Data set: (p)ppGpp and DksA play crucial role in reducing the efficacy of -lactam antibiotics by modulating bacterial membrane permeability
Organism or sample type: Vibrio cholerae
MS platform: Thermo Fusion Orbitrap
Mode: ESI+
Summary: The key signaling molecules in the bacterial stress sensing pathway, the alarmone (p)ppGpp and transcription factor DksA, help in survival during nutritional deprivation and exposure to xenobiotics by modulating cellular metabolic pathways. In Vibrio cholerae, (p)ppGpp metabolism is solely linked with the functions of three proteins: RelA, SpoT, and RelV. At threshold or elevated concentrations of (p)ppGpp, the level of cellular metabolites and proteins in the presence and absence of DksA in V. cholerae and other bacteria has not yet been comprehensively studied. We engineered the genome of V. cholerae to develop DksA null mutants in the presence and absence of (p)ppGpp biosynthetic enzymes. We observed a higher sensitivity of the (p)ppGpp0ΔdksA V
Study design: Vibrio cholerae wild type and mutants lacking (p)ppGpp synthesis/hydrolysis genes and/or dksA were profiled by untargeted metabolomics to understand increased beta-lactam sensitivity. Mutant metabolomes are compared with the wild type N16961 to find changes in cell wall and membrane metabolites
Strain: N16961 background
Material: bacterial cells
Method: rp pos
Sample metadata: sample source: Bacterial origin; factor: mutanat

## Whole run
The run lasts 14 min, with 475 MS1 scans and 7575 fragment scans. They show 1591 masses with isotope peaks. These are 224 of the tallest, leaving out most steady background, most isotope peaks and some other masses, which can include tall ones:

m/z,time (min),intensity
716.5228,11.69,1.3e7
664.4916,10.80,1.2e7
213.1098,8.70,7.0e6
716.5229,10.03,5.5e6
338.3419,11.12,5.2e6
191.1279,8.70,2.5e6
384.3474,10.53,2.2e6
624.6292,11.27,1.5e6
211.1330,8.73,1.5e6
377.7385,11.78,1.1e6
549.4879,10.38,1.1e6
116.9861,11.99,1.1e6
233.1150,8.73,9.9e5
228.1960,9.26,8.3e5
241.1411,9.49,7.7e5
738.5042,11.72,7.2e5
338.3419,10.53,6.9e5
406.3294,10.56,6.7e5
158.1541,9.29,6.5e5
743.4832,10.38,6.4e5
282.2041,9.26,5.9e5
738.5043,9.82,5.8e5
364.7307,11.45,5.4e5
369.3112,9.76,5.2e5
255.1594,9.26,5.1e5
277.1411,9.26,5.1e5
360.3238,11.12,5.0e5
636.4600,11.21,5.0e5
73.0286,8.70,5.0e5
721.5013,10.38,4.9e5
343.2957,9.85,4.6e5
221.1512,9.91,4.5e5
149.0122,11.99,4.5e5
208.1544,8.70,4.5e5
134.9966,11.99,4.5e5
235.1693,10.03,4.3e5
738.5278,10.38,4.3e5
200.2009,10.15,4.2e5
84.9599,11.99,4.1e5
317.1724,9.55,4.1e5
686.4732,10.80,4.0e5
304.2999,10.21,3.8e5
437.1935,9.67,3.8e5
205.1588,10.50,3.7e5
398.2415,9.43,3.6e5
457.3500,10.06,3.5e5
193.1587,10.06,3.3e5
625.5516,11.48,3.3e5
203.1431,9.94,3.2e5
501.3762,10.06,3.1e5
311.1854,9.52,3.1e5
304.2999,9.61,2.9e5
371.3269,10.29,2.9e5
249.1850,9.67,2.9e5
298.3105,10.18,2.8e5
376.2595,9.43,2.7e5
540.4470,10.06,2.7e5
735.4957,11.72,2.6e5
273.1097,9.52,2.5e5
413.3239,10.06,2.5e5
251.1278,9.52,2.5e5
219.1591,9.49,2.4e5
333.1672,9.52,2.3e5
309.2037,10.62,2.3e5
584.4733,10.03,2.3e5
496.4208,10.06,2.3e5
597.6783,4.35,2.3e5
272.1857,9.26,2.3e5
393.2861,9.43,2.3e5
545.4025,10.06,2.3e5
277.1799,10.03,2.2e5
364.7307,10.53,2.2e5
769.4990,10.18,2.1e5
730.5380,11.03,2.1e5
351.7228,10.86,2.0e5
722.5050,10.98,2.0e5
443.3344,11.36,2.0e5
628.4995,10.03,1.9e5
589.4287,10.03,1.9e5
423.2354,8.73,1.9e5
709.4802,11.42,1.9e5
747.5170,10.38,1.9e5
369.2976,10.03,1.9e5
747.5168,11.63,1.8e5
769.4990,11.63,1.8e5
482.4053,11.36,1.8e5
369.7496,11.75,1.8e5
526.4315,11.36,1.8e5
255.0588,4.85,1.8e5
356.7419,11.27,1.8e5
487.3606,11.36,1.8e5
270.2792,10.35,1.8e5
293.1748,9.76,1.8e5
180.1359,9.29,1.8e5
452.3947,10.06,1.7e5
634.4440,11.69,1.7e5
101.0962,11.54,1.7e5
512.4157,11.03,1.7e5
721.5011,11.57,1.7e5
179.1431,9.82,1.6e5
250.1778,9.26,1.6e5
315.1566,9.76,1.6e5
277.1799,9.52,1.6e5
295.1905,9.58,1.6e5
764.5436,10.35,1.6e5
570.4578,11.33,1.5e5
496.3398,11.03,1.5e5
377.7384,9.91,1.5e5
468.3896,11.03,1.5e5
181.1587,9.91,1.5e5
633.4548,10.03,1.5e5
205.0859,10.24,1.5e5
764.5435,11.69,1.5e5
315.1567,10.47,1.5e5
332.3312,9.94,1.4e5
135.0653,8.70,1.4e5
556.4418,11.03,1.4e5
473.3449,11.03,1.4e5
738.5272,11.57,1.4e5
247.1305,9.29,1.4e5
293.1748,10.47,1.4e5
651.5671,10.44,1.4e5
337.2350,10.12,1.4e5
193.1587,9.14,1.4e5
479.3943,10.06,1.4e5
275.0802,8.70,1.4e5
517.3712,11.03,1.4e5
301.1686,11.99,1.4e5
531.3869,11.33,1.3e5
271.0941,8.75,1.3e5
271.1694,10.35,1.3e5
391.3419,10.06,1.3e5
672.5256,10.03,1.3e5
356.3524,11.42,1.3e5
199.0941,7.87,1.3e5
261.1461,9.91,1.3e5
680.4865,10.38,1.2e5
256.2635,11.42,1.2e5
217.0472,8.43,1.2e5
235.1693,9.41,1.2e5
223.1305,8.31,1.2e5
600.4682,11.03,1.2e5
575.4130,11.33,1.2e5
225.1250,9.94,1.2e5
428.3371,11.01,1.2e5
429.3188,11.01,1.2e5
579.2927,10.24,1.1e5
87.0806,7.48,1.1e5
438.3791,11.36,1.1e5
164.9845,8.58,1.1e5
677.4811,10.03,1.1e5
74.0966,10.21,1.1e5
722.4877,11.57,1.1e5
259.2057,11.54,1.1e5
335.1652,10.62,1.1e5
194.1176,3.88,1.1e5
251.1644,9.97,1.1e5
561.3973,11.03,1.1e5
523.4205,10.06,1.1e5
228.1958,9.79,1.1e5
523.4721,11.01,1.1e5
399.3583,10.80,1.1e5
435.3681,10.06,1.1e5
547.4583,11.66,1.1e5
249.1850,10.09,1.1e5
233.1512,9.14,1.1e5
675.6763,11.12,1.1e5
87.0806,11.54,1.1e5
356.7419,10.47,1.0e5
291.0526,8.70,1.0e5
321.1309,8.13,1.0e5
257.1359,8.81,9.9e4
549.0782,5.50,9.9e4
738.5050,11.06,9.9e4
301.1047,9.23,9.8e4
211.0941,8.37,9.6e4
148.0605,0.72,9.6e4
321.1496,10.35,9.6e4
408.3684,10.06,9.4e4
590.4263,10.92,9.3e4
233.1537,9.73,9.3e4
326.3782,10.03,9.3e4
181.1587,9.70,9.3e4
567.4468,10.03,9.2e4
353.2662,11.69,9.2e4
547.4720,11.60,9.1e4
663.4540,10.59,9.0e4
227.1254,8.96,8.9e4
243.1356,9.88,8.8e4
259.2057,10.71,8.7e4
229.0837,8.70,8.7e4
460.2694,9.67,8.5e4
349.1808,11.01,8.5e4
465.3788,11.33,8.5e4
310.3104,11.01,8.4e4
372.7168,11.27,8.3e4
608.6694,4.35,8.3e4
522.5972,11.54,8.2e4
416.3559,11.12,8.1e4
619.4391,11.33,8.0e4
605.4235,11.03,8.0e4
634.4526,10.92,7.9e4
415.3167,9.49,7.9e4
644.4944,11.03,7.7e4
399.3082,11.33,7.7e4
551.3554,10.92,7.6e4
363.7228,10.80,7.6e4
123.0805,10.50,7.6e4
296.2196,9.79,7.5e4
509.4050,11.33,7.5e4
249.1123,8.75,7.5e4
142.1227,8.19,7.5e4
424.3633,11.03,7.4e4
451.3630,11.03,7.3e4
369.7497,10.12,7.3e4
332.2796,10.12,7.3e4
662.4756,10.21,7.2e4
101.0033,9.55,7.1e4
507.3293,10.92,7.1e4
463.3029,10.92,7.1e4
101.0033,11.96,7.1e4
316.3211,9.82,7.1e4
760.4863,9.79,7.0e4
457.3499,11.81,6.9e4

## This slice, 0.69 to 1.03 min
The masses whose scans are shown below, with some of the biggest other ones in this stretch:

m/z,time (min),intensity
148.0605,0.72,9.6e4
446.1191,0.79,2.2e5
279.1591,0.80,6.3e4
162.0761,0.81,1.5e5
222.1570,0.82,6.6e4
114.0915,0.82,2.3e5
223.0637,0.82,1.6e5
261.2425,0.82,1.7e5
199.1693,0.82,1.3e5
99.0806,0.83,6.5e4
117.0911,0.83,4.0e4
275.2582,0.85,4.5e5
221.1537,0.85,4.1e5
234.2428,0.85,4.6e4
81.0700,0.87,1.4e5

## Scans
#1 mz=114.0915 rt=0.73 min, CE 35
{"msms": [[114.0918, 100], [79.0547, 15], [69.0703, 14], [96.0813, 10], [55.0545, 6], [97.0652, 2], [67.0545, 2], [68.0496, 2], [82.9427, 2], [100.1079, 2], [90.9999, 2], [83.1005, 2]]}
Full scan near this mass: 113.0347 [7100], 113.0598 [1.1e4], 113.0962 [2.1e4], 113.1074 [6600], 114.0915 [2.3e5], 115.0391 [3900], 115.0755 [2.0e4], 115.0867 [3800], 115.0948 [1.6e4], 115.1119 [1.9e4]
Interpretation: Ion formula C6H12NO+; adduct and structure open. (p = 1.00).
Peaks:
114.0918 C6H12NO+ (precursor)
97.0652 C6H9O+ (loss of NH3)
96.0813 C6H10N+ (loss of H2O)
79.0547 C6H7+ (loss of H2O + NH3)
69.0703 C5H9+ (loss of CH3NO)
68.0496 C4H6N+ (loss of C2H6O)
67.0545 C5H7+ (loss of CH5NO)
55.0545 C4H7+ (loss of C2H5NO)

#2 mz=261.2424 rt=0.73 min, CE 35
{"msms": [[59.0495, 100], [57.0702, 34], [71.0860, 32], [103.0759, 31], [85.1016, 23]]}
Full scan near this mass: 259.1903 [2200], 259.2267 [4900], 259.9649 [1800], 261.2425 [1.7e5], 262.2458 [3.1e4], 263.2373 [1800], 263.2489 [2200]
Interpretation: Ion C15H33O3+, likely [M+H]+ of C15H32O3; structure open. (p = 0.96). Class: Organooxygen compounds.
Possible structures for C15H32O3 [M+H]+ (probability):
1-[2-(2-methoxyethoxy)ethoxy]decane, CCCCCCCCCCOCCOCCOC: 45%
none of these: 55%
Peaks:
103.0759 C5H11O2+ (loss of C10H22O)
85.1016 C6H13+ (loss of C9H20O3)
71.0860 C5H11+ (loss of C10H22O3)
59.0495 C3H7O+
57.0702 C4H9+

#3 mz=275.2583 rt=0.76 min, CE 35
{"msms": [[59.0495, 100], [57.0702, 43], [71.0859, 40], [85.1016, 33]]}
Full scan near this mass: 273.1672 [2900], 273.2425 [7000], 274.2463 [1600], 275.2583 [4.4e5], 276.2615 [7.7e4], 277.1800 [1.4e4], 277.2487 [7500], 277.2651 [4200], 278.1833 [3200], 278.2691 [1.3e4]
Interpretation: Ion C16H35O3+, likely [M+H]+ of C16H34O3; structure open. (p = 0.99).
Possible structures for C16H34O3 [M+H]+ (probability):
1-(1-decoxypropan-2-yloxy)propan-2-ol, CCCCCCCCCCOCC(C)OCC(C)O: 11%
CC(C)CCCC(C)CCOCC(C)OCC(C)O (in silico): 8%
none of these: 81%
Peaks:
85.1016 C6H13+ (loss of C10H22O3)
71.0859 C5H11+
59.0495 C3H7O+
57.0702 C4H9+

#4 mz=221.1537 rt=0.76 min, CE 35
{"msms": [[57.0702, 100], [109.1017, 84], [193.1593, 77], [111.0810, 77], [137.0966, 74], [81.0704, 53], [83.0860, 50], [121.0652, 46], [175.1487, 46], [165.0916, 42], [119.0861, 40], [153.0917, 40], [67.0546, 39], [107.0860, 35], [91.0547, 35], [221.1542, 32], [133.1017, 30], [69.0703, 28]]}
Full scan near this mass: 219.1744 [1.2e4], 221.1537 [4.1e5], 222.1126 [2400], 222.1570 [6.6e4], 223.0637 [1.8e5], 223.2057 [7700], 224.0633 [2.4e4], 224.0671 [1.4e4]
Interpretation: Ion formula C14H21O2+; adduct and structure open. (p = 1.00).
Peaks:
221.1542 C14H21O2+ (precursor)
193.1593 C13H21O+ (loss of CO)
175.1487 C13H19+ (loss of CH2O2)
165.0916 C10H13O2+ (loss of C4H8)
153.0917 C9H13O2+ (loss of C5H8)
137.0966 C9H13O+ (loss of C5H8O)
133.1017 C10H13+ (loss of C4H8O2)
121.0652 C8H9O+ (loss of C6H12O)
119.0861 C9H11+ (loss of C5H10O2)
111.0810 C7H11O+ (loss of C7H10O)
109.1017 C8H13+ (loss of C6H8O2)
107.0860 C8H11+ (loss of C6H10O2)
91.0547 C7H7+ (loss of C7H14O2)
83.0860 C6H11+ (loss of C8H10O2)
81.0704 C6H9+ (loss of C8H12O2)
69.0703 C5H9+ (loss of C9H12O2)
67.0546 C5H7+ (loss of C9H14O2)
57.0702 C4H9+ (loss of C10H12O2)

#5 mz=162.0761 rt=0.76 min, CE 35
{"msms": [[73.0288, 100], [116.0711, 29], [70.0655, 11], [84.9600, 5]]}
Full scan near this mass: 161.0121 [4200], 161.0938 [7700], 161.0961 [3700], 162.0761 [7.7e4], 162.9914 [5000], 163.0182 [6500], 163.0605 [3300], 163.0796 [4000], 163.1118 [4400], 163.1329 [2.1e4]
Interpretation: Ion formula C6H12NO4+; adduct and structure open. (p = 0.99).
Peaks:
116.0711 C5H10NO2+ (loss of CH2O2)
73.0288 C3H5O2+ (loss of C3H7NO2)
70.0655 C4H8N+ (loss of C2H4O4)

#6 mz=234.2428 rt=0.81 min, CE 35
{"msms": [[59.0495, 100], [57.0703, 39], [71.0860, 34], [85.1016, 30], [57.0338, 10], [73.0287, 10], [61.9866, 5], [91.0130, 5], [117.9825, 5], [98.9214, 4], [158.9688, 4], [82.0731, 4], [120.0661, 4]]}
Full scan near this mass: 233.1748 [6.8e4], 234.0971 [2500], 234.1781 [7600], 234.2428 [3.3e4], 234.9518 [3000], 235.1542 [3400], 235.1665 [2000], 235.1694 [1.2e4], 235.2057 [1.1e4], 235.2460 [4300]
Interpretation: Ion C13H32NO2+, likely [M+NH4]+ of C13H28O2; structure open. (p = 0.91). Class: Organooxygen compounds.
Peaks:
85.1016 C6H13+
71.0860 C5H11+
59.0495 C3H7O+
57.0703 C4H9+
57.0338 C3H5O+

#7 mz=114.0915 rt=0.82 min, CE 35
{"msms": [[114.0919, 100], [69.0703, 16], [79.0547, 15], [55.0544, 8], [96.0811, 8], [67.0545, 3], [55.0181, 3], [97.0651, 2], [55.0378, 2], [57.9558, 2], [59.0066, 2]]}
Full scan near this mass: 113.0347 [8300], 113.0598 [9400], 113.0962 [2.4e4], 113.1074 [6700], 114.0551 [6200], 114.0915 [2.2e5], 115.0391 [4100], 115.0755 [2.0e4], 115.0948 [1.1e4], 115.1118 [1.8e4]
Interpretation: Ion formula C6H12NO+; adduct and structure open. (p = 1.00).
Peaks:
114.0919 C6H12NO+ (precursor)
97.0651 C6H9O+ (loss of NH3)
96.0811 C6H10N+ (loss of H2O)
79.0547 C6H7+ (loss of H2O + NH3)
69.0703 C5H9+ (loss of CH3NO)
67.0545 C5H7+ (loss of CH5NO)
55.0544 C4H7+ (loss of C2H5NO)
55.0181 C3H3O+ (loss of C3H9N)

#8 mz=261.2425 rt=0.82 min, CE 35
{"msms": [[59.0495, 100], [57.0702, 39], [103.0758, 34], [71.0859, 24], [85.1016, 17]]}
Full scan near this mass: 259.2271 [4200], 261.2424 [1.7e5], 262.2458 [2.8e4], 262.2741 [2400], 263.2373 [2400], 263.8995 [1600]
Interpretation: Ion C15H33O3+, likely [M+H]+ of C15H32O3; structure open. (p = 0.97).
Possible structures for C15H32O3 [M+H]+ (probability):
1-[2-(2-methoxyethoxy)ethoxy]decane, CCCCCCCCCCOCCOCCOC: 45%
none of these: 55%
Peaks:
103.0758 C5H11O2+ (loss of C10H22O)
85.1016 C6H13+ (loss of C9H20O3)
71.0859 C5H11+ (loss of C10H22O3)
59.0495 C3H7O+
57.0702 C4H9+

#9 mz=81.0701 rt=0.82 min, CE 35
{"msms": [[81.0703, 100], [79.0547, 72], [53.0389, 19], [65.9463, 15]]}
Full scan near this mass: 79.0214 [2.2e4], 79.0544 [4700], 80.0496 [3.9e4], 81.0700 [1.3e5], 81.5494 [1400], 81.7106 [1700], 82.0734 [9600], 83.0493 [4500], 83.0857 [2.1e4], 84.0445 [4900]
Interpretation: Ion formula C6H9+; adduct and structure open.

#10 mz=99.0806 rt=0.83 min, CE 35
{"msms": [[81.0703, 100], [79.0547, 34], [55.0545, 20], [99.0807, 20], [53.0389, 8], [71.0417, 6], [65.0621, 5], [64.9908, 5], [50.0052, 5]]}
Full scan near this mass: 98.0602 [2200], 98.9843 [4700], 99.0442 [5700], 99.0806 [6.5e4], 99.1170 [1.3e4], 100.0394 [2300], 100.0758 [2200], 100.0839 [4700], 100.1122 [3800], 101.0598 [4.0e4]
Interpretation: Ion C6H11O+, likely [M+H]+ of C6H10O; structure open. (p = 0.77).
Possible structures for C6H10O [M+H]+ (probability):
Cyclohexanone, O=C1CCCCC1: 21%
3-methylcyclopentanone, CC1CCC(=O)C1: 8%
4-hexen-3-one, CC=CC(=O)CC: 7%
none of these: 64%
Peaks:
99.0807 C6H11O+ (precursor)
81.0703 C6H9+ (loss of H2O)
55.0545 C4H7+ (loss of C2H4O)
53.0389 C4H5+ (loss of C2H6O)

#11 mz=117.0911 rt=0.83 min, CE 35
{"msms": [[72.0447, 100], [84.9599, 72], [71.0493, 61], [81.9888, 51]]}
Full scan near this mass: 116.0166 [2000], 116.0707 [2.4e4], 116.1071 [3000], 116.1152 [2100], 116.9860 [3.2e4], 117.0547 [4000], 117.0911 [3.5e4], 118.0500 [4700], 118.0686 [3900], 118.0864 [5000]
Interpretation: Ion formula probably C6H13O2+. Much of the strong signal is not assigned to this ion. The spectrum may be mixed.

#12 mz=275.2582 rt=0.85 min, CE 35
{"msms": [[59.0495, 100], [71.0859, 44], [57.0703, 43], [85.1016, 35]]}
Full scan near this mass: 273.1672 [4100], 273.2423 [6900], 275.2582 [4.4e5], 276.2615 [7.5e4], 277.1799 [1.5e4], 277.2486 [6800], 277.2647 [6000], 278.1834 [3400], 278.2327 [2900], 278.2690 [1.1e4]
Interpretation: Ion C16H35O3+, likely [M+H]+ of C16H34O3; structure open. (p = 0.99).
Possible structures for C16H34O3 [M+H]+ (probability):
1-(1-decoxypropan-2-yloxy)propan-2-ol, CCCCCCCCCCOCC(C)OCC(C)O: 11%
CC(C)CCCC(C)CCOCC(C)OCC(C)O (in silico): 8%
none of these: 81%
Peaks:
85.1016 C6H13+ (loss of C10H22O3)
71.0859 C5H11+
59.0495 C3H7O+
57.0703 C4H9+

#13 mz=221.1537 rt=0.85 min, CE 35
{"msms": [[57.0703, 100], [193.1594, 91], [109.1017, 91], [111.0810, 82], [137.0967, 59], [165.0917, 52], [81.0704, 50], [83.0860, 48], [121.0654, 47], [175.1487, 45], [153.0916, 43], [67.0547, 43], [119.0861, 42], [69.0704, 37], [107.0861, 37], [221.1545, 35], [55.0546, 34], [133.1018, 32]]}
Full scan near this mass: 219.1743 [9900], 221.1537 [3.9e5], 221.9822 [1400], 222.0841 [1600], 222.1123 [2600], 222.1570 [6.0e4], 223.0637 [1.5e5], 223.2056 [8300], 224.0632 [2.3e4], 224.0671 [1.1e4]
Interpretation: Ion formula C14H21O2+; adduct and structure open. (p = 1.00).
Peaks:
221.1545 C14H21O2+ (precursor)
193.1594 C13H21O+ (loss of CO)
175.1487 C13H19+ (loss of CH2O2)
165.0917 C10H13O2+ (loss of C4H8)
153.0916 C9H13O2+ (loss of C5H8)
137.0967 C9H13O+ (loss of C5H8O)
133.1018 C10H13+ (loss of C4H8O2)
121.0654 C8H9O+ (loss of C6H12O)
119.0861 C9H11+ (loss of C5H10O2)
111.0810 C7H11O+ (loss of C7H10O)
109.1017 C8H13+ (loss of C6H8O2)
107.0861 C8H11+ (loss of C6H10O2)
83.0860 C6H11+ (loss of C8H10O2)
81.0704 C6H9+ (loss of C8H12O2)
69.0704 C5H9+ (loss of C9H12O2)
67.0547 C5H7+ (loss of C9H14O2)
57.0703 C4H9+ (loss of C10H12O2)
55.0546 C4H7+ (loss of C10H14O2)

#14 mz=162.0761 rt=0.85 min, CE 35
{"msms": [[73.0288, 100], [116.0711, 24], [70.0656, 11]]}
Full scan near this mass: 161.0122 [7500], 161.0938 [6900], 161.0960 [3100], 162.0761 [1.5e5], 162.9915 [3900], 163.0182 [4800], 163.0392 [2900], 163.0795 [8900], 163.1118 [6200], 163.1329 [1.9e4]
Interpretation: Ion formula C6H12NO4+; adduct and structure open. (p = 0.99).
Peaks:
116.0711 C5H10NO2+ (loss of CH2O2)
73.0288 C3H5O2+ (loss of C3H7NO2)
70.0656 C4H8N+ (loss of C2H4O4)

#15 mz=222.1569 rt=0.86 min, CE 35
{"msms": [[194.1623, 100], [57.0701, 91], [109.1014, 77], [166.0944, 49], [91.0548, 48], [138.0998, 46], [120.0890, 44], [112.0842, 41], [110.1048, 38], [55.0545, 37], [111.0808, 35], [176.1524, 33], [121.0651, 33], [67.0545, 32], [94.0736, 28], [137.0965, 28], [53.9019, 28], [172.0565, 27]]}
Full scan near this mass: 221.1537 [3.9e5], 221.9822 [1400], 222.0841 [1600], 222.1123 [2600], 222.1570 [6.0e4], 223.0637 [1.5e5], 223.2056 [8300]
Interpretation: Ion formula C14H21O2+; adduct and structure open. The selected precursor is its M+1 isotope peak.

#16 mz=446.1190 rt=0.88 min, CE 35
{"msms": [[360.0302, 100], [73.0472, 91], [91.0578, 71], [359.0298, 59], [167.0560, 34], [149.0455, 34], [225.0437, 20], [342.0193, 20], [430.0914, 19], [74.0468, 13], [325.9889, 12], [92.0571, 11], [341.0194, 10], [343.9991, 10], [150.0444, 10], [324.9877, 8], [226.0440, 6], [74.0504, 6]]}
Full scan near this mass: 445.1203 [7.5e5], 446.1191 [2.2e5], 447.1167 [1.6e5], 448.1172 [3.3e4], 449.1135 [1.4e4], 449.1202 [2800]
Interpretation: Reads as siloxane background ion. (p = 0.95)

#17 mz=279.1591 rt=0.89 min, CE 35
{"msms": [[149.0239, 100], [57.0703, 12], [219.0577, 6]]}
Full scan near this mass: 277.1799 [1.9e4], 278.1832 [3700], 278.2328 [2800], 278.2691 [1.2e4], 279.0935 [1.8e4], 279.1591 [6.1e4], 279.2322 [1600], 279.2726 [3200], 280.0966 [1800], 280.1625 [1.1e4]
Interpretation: [M+H]+ of C16H22O4; probably Dibutyl phthalate, CCCCOC(=O)c1ccccc1C(=O)OCCCC or a near isomer. (p = 0.82). Class: Benzene and substituted derivatives.
Peaks:
149.0239 C8H5O3+ (loss of C8H18O)
57.0703 C4H9+

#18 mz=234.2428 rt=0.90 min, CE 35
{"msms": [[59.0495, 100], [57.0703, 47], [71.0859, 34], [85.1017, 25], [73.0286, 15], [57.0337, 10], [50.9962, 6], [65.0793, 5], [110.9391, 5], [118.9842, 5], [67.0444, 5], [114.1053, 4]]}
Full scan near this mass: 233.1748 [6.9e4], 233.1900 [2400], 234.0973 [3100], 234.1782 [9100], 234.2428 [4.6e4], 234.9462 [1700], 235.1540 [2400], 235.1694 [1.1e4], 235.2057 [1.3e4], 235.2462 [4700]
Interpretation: Ion C13H32NO2+, likely [M+NH4]+ of C13H28O2; structure open. (p = 0.92). Class: Organooxygen compounds.
Peaks:
85.1017 C6H13+
71.0859 C5H11+
59.0495 C3H7O+
57.0703 C4H9+
57.0337 C3H5O+

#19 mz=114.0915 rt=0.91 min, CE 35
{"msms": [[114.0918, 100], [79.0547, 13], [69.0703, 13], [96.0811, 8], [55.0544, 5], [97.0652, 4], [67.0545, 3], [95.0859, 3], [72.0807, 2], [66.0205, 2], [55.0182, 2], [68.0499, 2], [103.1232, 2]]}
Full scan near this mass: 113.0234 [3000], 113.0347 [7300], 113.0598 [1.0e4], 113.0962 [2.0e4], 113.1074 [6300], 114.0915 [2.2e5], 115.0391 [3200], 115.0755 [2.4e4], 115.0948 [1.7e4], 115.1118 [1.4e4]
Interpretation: Ion formula C6H12NO+; adduct and structure open. (p = 1.00).
Peaks:
114.0918 C6H12NO+ (precursor)
97.0652 C6H9O+ (loss of NH3)
96.0811 C6H10N+ (loss of H2O)
79.0547 C6H7+ (loss of H2O + NH3)
72.0807 C4H10N+ (loss of C2H2O)
69.0703 C5H9+ (loss of CH3NO)
68.0499 C4H6N+ (loss of C2H6O)
67.0545 C5H7+ (loss of CH5NO)
55.0544 C4H7+ (loss of C2H5NO)
55.0182 C3H3O+ (loss of C3H9N)

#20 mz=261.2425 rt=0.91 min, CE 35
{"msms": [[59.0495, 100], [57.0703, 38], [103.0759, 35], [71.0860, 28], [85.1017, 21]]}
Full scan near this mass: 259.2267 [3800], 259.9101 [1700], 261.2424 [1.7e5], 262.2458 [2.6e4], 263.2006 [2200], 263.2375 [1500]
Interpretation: Ion C15H33O3+, likely [M+H]+ of C15H32O3; structure open. (p = 0.97). Class: Organooxygen compounds.
Possible structures for C15H32O3 [M+H]+ (probability):
1-[2-(2-methoxyethoxy)ethoxy]decane, CCCCCCCCCCOCCOCCOC: 45%
none of these: 55%
Peaks:
103.0759 C5H11O2+ (loss of C10H22O)
85.1017 C6H13+ (loss of C9H20O3)
71.0860 C5H11+ (loss of C10H22O3)
59.0495 C3H7O+
57.0703 C4H9+

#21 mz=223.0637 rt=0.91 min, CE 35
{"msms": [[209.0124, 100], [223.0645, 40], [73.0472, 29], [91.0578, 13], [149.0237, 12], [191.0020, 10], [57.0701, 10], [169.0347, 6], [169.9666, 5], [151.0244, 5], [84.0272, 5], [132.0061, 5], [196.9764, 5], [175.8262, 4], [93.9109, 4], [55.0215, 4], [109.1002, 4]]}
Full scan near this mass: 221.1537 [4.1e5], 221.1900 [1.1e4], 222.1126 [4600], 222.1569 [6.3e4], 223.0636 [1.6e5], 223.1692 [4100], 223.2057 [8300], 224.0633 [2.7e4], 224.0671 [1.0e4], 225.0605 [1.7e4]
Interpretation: Reads as metal adduct ion. (p = 0.55)

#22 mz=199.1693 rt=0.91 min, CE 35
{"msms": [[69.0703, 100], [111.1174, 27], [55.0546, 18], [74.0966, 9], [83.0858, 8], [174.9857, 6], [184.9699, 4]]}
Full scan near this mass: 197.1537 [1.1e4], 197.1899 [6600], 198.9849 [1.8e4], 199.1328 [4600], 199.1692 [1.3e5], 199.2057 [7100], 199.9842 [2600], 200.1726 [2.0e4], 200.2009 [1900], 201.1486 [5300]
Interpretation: Ion C12H23O2+, likely [M+H]+ of C12H22O2; structure open. (p = 0.87).
Peaks:
111.1174 C8H15+ (loss of C4H8O2)
83.0858 C6H11+ (loss of C6H12O2)
69.0703 C5H9+ (loss of C7H14O2)
55.0546 C4H7+ (loss of C8H16O2)

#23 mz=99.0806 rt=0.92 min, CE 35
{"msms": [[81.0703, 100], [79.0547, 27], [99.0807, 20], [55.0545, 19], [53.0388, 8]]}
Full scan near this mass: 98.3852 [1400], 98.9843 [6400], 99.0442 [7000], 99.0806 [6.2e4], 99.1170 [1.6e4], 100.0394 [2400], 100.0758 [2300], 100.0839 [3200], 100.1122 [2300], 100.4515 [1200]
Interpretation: Ion C6H11O+, likely [M+H]+ of C6H10O; structure open. (p = 0.78).
Possible structures for C6H10O [M+H]+ (probability):
Cyclohexanone, O=C1CCCCC1: 22%
3-methylcyclopentanone, CC1CCC(=O)C1: 8%
4-hexen-3-one, CC=CC(=O)CC: 7%
none of these: 63%
Peaks:
99.0807 C6H11O+ (precursor)
81.0703 C6H9+ (loss of H2O)
55.0545 C4H7+ (loss of C2H4O)
53.0388 C4H5+ (loss of C2H6O)

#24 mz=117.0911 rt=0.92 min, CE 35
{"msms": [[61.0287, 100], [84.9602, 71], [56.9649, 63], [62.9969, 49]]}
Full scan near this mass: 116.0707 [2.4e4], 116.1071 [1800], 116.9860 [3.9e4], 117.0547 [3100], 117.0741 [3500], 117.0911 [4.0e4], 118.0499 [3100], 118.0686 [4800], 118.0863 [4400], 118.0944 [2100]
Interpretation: Ion C6H13O2+, likely [M+H]+ of C6H12O2; structure open. Much of the strong signal is not assigned to this ion. The spectrum may be mixed.

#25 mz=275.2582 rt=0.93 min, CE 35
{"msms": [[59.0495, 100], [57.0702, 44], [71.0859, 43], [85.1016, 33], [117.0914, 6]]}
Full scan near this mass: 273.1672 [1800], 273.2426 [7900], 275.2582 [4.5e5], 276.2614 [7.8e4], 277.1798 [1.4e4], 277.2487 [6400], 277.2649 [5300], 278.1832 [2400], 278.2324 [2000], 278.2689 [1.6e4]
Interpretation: Ion C16H35O3+, likely [M+H]+ of C16H34O3; structure open. (p = 0.99).
Possible structures for C16H34O3 [M+H]+ (probability):
1-(1-decoxypropan-2-yloxy)propan-2-ol, CCCCCCCCCCOCC(C)OCC(C)O: 11%
CC(C)CCCC(C)CCOCC(C)OCC(C)O (in silico): 8%
none of these: 81%
Peaks:
117.0914 C6H13O2+ (loss of C10H22O)
85.1016 C6H13+ (loss of C10H22O3)
71.0859 C5H11+
59.0495 C3H7O+
57.0702 C4H9+

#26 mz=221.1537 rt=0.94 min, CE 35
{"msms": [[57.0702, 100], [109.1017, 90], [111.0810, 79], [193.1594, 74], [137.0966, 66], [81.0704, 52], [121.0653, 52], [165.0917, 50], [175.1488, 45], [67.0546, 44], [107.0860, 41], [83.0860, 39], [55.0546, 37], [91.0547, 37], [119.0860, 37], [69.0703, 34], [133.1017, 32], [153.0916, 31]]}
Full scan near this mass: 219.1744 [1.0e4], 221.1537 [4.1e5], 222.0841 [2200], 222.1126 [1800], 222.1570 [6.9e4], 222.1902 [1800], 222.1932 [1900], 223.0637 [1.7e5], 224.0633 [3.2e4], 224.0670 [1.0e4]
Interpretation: Ion formula C14H21O2+; adduct and structure open. (p = 1.00).
Peaks:
193.1594 C13H21O+ (loss of CO)
175.1488 C13H19+ (loss of CH2O2)
165.0917 C10H13O2+ (loss of C4H8)
153.0916 C9H13O2+ (loss of C5H8)
137.0966 C9H13O+ (loss of C5H8O)
133.1017 C10H13+ (loss of C4H8O2)
121.0653 C8H9O+ (loss of C6H12O)
119.0860 C9H11+ (loss of C5H10O2)
111.0810 C7H11O+ (loss of C7H10O)
109.1017 C8H13+ (loss of C6H8O2)
107.0860 C8H11+ (loss of C6H10O2)
91.0547 C7H7+ (loss of C7H14O2)
83.0860 C6H11+ (loss of C8H10O2)
81.0704 C6H9+ (loss of C8H12O2)
69.0703 C5H9+ (loss of C9H12O2)
67.0546 C5H7+ (loss of C9H14O2)
57.0702 C4H9+ (loss of C10H12O2)
55.0546 C4H7+ (loss of C10H14O2)

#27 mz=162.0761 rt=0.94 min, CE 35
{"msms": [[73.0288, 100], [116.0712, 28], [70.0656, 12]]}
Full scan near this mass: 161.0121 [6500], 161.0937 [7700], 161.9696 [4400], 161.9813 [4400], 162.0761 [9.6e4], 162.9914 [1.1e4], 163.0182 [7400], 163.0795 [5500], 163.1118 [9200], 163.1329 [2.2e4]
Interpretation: Ion formula C6H12NO4+; adduct and structure open. (p = 0.99).
Peaks:
116.0712 C5H10NO2+ (loss of CH2O2)
73.0288 C3H5O2+ (loss of C3H7NO2)
70.0656 C4H8N+ (loss of C2H4O4)

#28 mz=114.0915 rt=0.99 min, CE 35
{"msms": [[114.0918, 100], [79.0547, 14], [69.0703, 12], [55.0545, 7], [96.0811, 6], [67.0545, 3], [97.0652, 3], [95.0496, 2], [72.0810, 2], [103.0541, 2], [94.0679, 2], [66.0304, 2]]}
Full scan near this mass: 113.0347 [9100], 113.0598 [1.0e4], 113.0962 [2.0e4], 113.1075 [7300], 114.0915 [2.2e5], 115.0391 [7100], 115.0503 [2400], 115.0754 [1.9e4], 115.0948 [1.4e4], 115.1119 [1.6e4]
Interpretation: Ion formula C6H12NO+; adduct and structure open. (p = 1.00).
Peaks:
114.0918 C6H12NO+ (precursor)
97.0652 C6H9O+ (loss of NH3)
96.0811 C6H10N+ (loss of H2O)
79.0547 C6H7+ (loss of H2O + NH3)
72.0810 C4H10N+ (loss of C2H2O)
69.0703 C5H9+ (loss of CH3NO)
67.0545 C5H7+ (loss of CH5NO)
55.0545 C4H7+ (loss of C2H5NO)

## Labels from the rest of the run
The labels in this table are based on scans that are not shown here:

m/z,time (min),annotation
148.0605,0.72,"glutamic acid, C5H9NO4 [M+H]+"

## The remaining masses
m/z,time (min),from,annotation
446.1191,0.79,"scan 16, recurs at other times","probably a siloxane background ion (perhaps background, or a peak's tail)"
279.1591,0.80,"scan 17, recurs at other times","likely Dibutyl phthalate or an isomer, C16H22O4 [M+H]+, usually a lab contaminant (perhaps background, or a peak's tail)"
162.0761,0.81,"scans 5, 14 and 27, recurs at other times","C6H12NO4+ (perhaps background, or a peak's tail)"
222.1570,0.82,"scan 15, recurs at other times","perhaps an isotope peak of C14H21O2+ (perhaps background, or a peak's tail)"
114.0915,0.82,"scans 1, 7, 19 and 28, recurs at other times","C6H12NO+ (perhaps background, or a peak's tail)"
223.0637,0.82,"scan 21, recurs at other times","probably a metal adduct ion (perhaps background, or a peak's tail)"
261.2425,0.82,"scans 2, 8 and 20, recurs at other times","probably C15H32O3 [M+H]+ (perhaps background, or a peak's tail)"
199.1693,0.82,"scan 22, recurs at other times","probably C12H22O2 [M+H]+ (perhaps background, or a peak's tail)"
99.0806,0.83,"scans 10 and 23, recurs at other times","probably C6H10O [M+H]+ (perhaps background, or a peak's tail)"
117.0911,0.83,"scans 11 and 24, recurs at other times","probably C6H12O2 [M+H]+ (the spectrum may be mixed) (perhaps background, or a peak's tail)"
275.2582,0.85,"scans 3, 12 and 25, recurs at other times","probably C16H34O3 [M+H]+ (perhaps background, or a peak's tail)"
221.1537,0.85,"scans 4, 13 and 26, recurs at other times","C14H21O2+ (perhaps background, or a peak's tail)"
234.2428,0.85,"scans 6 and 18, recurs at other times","probably C13H28O2 [M+NH4]+ (perhaps background, or a peak's tail)"
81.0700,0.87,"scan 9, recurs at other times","probably C6H9+ (perhaps background, or a peak's tail)"